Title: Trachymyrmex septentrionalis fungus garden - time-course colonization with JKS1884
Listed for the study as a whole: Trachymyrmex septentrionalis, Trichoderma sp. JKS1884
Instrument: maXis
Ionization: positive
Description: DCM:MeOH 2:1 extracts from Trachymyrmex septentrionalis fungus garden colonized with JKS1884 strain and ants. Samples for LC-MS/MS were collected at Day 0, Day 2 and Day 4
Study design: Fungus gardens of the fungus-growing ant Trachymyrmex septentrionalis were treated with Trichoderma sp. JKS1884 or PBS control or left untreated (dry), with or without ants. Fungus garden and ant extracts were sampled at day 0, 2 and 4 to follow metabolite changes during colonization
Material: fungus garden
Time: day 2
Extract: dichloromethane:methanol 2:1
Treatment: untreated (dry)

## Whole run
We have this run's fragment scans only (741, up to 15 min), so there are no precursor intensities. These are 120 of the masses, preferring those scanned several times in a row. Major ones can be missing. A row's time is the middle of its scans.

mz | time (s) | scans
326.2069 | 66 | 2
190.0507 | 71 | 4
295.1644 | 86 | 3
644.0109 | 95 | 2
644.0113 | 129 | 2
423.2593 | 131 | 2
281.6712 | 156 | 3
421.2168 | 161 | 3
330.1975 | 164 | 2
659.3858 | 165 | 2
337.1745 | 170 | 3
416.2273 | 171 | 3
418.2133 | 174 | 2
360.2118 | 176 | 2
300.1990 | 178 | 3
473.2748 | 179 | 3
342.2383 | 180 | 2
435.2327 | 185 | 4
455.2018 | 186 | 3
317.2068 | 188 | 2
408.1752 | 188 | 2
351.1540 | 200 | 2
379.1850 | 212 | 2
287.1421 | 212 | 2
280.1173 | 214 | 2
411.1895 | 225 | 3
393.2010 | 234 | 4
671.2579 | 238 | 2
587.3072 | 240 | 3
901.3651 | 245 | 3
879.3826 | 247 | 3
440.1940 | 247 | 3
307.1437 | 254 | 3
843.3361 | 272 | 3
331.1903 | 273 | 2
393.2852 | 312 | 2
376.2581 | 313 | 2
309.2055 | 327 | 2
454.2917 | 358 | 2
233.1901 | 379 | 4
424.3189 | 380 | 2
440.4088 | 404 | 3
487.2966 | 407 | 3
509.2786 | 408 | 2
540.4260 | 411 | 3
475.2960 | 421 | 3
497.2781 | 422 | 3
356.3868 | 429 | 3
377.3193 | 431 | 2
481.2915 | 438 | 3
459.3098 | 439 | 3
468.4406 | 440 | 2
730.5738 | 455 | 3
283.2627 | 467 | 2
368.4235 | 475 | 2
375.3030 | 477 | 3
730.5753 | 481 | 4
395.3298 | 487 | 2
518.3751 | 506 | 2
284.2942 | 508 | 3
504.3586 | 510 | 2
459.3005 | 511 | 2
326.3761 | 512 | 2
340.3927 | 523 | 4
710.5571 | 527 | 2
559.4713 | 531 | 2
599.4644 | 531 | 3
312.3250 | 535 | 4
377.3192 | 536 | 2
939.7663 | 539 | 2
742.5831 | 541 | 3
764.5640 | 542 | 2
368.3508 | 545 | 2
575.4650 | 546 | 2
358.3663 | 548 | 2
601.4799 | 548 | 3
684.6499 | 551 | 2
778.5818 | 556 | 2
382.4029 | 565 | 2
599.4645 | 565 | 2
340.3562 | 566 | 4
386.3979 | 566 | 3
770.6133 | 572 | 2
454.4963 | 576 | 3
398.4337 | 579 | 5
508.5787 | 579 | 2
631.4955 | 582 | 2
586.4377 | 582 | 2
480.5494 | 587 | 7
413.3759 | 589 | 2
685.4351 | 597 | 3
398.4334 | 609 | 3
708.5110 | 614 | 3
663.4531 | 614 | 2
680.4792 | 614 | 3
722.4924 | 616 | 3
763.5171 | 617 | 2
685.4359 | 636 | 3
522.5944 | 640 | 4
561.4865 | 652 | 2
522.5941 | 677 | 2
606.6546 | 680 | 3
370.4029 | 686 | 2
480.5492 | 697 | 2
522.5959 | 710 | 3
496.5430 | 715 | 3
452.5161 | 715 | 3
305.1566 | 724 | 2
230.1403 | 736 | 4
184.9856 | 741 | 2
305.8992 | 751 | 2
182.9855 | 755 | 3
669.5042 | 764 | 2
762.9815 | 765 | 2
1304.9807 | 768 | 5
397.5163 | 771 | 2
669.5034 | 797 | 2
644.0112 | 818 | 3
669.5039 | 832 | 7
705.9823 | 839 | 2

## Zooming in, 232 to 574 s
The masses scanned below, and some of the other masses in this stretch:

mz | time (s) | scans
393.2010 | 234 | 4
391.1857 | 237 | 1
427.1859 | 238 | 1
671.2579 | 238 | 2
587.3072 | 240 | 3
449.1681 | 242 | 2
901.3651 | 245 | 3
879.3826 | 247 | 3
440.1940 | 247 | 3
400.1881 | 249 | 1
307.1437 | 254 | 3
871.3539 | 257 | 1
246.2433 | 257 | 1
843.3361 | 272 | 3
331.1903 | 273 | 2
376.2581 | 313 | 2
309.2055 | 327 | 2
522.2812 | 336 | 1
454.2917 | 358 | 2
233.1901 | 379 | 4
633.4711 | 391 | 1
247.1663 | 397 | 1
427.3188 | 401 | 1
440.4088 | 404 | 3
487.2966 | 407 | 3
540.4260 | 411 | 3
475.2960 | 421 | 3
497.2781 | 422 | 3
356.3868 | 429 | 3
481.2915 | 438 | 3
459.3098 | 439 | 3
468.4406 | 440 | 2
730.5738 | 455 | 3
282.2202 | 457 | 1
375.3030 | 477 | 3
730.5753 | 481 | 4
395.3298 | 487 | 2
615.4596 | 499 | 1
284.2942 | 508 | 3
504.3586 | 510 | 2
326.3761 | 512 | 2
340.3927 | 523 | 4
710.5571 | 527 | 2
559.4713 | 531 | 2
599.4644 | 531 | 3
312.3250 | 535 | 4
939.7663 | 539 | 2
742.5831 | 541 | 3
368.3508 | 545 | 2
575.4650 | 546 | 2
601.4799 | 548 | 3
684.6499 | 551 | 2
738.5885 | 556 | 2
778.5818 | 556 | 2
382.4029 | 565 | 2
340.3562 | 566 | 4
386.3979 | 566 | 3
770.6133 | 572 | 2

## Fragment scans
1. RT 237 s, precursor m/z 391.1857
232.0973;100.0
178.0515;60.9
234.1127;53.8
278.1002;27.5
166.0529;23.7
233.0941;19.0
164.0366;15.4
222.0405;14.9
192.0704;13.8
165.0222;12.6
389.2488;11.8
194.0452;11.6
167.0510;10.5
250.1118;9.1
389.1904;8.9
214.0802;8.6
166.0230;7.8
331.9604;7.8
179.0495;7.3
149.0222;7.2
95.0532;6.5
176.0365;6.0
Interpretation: Candidate ion formulas, none certain: C20H27N2O6+, score 0.24.

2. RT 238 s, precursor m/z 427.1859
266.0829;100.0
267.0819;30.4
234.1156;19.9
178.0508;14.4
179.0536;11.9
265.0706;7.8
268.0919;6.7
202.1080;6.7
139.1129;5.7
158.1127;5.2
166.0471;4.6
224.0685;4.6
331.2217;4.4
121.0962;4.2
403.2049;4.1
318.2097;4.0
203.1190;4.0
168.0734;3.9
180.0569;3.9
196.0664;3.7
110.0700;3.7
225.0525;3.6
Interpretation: Tentative composition C23H27N2O6+.
Peaks: 139.1129 C9H15O+; 178.0508 C9H8NO3+; 202.1080 C9H16NO4+; 234.1156 C16H14N2+•; 265.0706 C13H13O6+; 266.0829 C16H12NO3+; 267.0819 C20H11O+

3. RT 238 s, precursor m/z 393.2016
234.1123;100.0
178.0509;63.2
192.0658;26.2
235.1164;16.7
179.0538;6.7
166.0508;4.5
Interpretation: Tentative composition C20H29N2O6+.
Peaks: 166.0508 C8H8NO3+; 178.0509 C9H8NO3+; 192.0658 C10H10NO3+; 234.1123 C13H16NO3+

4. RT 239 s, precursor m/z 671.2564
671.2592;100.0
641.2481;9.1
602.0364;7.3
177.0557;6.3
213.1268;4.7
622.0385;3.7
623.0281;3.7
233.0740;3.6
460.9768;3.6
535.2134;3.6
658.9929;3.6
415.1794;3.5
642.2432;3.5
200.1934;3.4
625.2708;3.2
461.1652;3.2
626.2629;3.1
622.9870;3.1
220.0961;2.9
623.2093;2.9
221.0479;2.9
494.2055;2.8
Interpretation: Precursor loses CH2O to 641.2481.

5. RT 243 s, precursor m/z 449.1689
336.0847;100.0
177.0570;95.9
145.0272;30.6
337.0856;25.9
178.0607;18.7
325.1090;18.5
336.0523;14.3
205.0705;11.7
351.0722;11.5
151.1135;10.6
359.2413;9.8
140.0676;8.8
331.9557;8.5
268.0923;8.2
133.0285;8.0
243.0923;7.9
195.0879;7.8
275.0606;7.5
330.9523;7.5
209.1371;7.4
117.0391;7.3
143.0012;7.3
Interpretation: By mass alone: 151.1135 C10H15O+.

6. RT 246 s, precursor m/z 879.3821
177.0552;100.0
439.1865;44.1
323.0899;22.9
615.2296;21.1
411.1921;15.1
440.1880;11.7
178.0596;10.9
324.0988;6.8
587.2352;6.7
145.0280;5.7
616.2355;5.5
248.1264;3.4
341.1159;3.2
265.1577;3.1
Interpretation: C48H55N4O12+; most likely C48H54N4O12 as [M+H]+. No structure assigned.
Peaks: 177.0552 C10H9O3+; 323.0899 C14H15N2O7+; 324.0988 C17H14N3O4+

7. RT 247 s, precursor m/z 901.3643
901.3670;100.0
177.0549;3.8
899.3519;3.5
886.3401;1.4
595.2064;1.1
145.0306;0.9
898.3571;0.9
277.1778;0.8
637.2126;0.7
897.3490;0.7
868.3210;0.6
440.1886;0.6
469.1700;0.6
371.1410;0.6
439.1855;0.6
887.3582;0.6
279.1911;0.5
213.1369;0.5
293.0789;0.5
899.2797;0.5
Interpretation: Elutes with scan 6, and the two masses fit one molecule, C48H54N4O12, as [M+H]+ there and [M+Na]+ here. The ion is then C48H54N4NaO12+.
Peaks: 177.0549 C10H9O3+; 279.1911 C12H27N2O5+; 886.3401 C47H51N4NaO12+•; 887.3582 C47H52N4NaO12+ loss of CH2; 901.3670 precursor

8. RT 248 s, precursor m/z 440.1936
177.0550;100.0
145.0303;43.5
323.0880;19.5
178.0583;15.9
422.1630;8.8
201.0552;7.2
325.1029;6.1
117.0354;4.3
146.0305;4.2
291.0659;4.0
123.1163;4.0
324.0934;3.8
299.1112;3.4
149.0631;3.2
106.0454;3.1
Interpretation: Reads as metal adduct ion.

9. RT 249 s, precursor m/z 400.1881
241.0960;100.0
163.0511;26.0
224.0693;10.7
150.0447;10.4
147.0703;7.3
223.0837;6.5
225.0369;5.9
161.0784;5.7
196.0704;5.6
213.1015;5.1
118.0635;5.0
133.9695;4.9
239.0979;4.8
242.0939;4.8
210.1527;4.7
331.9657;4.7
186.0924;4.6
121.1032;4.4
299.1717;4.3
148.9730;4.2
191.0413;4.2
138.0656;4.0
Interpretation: C21H26N3O5+; most likely C21H25N3O5 as [M+H]+. No structure assigned. A better scan would help confirm this.
Peaks: 163.0511 C8H7N2O2+; 186.0924 C12H12NO+; 241.0960 C11H15NO5+•; 242.0939 C13H12N3O2+

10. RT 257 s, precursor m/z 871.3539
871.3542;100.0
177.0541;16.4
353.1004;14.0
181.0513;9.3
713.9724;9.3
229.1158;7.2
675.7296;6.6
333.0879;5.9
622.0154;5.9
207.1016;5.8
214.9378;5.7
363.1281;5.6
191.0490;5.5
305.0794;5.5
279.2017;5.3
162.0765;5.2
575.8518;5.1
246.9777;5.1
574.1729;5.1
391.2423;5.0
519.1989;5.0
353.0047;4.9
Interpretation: Tentative composition C47H52N4NaO11+. This ion alone may not settle the call.
Peaks: 162.0765 C6H12NO4+; 871.3542 precursor

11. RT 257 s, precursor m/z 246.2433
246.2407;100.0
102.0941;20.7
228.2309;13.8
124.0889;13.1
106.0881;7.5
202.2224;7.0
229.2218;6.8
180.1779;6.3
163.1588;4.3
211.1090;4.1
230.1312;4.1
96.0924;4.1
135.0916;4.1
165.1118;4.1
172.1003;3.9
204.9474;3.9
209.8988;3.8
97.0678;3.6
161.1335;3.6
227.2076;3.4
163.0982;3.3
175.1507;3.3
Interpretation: Unknown.

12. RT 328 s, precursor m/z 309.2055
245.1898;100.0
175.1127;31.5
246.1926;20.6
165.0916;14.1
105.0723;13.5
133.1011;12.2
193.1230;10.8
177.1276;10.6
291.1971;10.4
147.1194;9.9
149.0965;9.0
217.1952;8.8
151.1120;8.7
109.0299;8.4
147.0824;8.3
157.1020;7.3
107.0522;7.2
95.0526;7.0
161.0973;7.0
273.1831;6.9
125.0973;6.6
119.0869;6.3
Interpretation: Composition C18H29O4+; not identified further.
Peaks: 109.0299 C6H5O2+; 119.0869 C9H11+; 125.0973 C8H13O+; 133.1011 C10H13+; 149.0965 C10H13O+; 151.1120 C10H15O+; 157.1020 C12H13+; 161.0973 C11H13O+; 165.0916 C10H13O2+; 175.1127 C12H15O+; 177.1276 C12H17O+; 193.1230 C12H17O2+; 217.1952 C16H25+ loss of C2H4O4; 245.1898 C17H25O+ loss of CH2O2 + H2O; 291.1971 C18H27O3+ loss of H2O

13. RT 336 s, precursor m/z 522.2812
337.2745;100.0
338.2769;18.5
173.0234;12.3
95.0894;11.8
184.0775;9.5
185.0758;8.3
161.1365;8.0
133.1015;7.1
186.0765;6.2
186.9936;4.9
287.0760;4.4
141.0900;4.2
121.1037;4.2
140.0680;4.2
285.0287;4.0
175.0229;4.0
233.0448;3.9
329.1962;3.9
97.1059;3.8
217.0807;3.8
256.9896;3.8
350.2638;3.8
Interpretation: Composition C24H45NO9P+; not identified further. Class: Glycerophospholipids.
Peaks: 133.1015 C10H13+; 184.0775 C12H10NO+; 186.0765 C8H12NO4+; 337.2745 C21H37O3+

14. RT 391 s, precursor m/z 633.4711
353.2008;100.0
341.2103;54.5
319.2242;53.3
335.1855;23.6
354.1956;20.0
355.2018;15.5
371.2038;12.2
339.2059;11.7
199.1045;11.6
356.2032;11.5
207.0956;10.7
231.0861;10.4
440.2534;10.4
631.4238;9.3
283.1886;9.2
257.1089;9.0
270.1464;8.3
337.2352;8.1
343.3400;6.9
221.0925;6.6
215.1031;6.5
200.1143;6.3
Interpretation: Tentative composition C36H66NaO7+. This ion alone may not settle the call. Some main peaks are unassigned, so the spectrum may be mixed.

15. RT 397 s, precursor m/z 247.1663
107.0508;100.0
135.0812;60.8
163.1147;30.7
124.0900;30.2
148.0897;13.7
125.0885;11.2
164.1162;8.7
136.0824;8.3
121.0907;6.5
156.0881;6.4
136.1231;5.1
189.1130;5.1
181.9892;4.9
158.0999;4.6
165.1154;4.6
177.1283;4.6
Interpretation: Tentative composition C12H19N6+. The call may need more than this one scan. Some main peaks are unassigned, so the spectrum may be mixed.

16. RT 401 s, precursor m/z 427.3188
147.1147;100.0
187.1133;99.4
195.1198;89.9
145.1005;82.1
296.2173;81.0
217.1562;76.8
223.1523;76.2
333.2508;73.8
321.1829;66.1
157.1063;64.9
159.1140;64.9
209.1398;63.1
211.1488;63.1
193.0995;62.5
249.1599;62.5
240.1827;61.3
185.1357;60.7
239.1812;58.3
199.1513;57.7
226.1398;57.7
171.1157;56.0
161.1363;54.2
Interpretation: Tentative composition C28H43O3+. A better scan would help confirm this. Some main peaks are unassigned, so the spectrum may be mixed.

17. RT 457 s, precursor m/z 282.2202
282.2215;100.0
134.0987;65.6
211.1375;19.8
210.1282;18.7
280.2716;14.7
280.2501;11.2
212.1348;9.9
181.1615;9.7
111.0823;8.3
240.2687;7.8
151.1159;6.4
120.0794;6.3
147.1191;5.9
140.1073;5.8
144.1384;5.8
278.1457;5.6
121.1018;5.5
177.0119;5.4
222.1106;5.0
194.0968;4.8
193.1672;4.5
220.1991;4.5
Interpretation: Tentative composition C20H28N+.

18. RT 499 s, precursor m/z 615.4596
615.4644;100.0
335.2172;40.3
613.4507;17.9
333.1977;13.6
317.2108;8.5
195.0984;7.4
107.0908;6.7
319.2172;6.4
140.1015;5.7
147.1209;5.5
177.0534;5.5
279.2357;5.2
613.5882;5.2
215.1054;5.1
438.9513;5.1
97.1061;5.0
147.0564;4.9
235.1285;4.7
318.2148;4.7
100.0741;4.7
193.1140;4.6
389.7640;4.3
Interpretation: Tentative composition C36H64NaO6+. A better scan would help confirm this.

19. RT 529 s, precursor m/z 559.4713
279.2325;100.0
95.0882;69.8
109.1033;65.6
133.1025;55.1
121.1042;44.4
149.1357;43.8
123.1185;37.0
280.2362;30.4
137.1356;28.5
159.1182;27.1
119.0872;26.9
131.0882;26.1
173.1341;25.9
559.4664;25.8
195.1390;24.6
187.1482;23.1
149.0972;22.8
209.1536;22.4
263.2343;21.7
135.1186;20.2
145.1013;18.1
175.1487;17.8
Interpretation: Composition C36H63O4+; not identified further.
Peaks: 119.0872 C9H11+; 123.1185 C9H15+; 133.1025 C10H13+; 135.1186 C10H15+; 145.1013 C11H13+; 149.0972 C10H13O+; 159.1182 C12H15+; 173.1341 C13H17+; 175.1487 C13H19+; 187.1482 C14H19+; 195.1390 C12H19O2+; 209.1536 C13H21O2+; 279.2325 C18H31O2+

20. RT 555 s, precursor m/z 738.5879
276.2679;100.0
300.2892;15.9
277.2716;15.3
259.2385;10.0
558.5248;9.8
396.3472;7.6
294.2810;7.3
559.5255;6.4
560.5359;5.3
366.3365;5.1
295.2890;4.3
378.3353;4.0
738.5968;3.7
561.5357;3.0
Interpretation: Tentative composition C43H80NO8+. This ion alone may not settle the call.

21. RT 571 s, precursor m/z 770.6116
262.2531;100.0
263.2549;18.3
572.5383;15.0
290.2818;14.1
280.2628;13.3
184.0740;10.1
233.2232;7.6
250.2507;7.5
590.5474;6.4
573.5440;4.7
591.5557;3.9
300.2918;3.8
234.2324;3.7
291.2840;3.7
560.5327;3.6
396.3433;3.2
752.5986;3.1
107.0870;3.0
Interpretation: Lipid HexCer 38:2;O3 (C44H83NO9, [M+H]+); chains and positions are not fixed.
Peaks: 262.2531 C18H32N+

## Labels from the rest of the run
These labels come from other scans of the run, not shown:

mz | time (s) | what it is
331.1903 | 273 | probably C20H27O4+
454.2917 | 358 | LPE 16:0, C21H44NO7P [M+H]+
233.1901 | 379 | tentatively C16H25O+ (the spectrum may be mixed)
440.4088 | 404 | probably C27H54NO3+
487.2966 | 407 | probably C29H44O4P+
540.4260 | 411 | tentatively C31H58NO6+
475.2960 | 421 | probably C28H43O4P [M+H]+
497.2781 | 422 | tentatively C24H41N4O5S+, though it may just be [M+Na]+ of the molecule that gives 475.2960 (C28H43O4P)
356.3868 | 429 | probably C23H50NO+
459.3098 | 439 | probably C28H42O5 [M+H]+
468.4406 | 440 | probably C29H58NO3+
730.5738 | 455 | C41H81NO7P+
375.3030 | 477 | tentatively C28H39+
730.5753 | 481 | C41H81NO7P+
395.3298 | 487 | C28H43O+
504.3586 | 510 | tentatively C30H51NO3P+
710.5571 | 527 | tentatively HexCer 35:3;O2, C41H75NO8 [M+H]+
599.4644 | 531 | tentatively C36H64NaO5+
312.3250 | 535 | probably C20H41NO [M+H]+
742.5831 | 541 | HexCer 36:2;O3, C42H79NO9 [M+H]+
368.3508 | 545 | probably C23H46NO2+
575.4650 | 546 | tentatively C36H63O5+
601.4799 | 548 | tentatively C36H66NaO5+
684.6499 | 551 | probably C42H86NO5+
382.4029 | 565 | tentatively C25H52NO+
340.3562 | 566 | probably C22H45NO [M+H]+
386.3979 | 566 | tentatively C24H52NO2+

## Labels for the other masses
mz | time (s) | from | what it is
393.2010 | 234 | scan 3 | tentatively C20H29N2O6+
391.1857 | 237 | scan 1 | not assigned
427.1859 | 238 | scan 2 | tentatively C23H27N2O6+
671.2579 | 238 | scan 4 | not assigned
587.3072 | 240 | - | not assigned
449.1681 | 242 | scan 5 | not assigned
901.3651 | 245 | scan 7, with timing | probably [M+Na]+ of the molecule that gives 879.3826 (C48H54N4O12)
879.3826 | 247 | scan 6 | probably C48H54N4O12 [M+H]+
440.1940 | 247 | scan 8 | probably a metal adduct ion
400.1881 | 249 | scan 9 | probably C21H25N3O5 [M+H]+
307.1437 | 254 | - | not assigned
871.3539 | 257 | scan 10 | tentatively C47H52N4NaO11+
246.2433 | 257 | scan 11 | not assigned
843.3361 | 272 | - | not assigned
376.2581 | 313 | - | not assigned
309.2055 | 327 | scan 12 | C18H29O4+
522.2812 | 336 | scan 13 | C24H45NO9P+
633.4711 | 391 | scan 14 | tentatively C36H66NaO7+ (the spectrum may be mixed)
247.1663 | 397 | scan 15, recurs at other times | tentatively C12H19N6+ (the spectrum may be mixed) (perhaps background, or a peak's tail)
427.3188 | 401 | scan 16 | tentatively C28H43O3+ (the spectrum may be mixed)
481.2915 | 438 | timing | probably [M+Na]+ of the molecule that gives 459.3098 (C28H42O5)
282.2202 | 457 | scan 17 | tentatively C20H28N+
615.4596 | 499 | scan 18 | tentatively C36H64NaO6+
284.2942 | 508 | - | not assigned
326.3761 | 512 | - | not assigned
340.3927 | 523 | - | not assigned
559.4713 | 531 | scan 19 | C36H63O4+
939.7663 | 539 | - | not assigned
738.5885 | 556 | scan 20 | tentatively C43H80NO8+
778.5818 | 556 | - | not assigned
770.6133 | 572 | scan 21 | HexCer 38:2;O3, C44H83NO9 [M+H]+

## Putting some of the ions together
- At 247 s, 2 masses probably come from one molecule, C48H54N4O12: 879.3826 [M+H]+ and 901.3651 [M+Na]+.
- At 439 s, 2 masses probably come from one molecule, C28H42O5: 459.3098 [M+H]+ and 481.2915 [M+Na]+.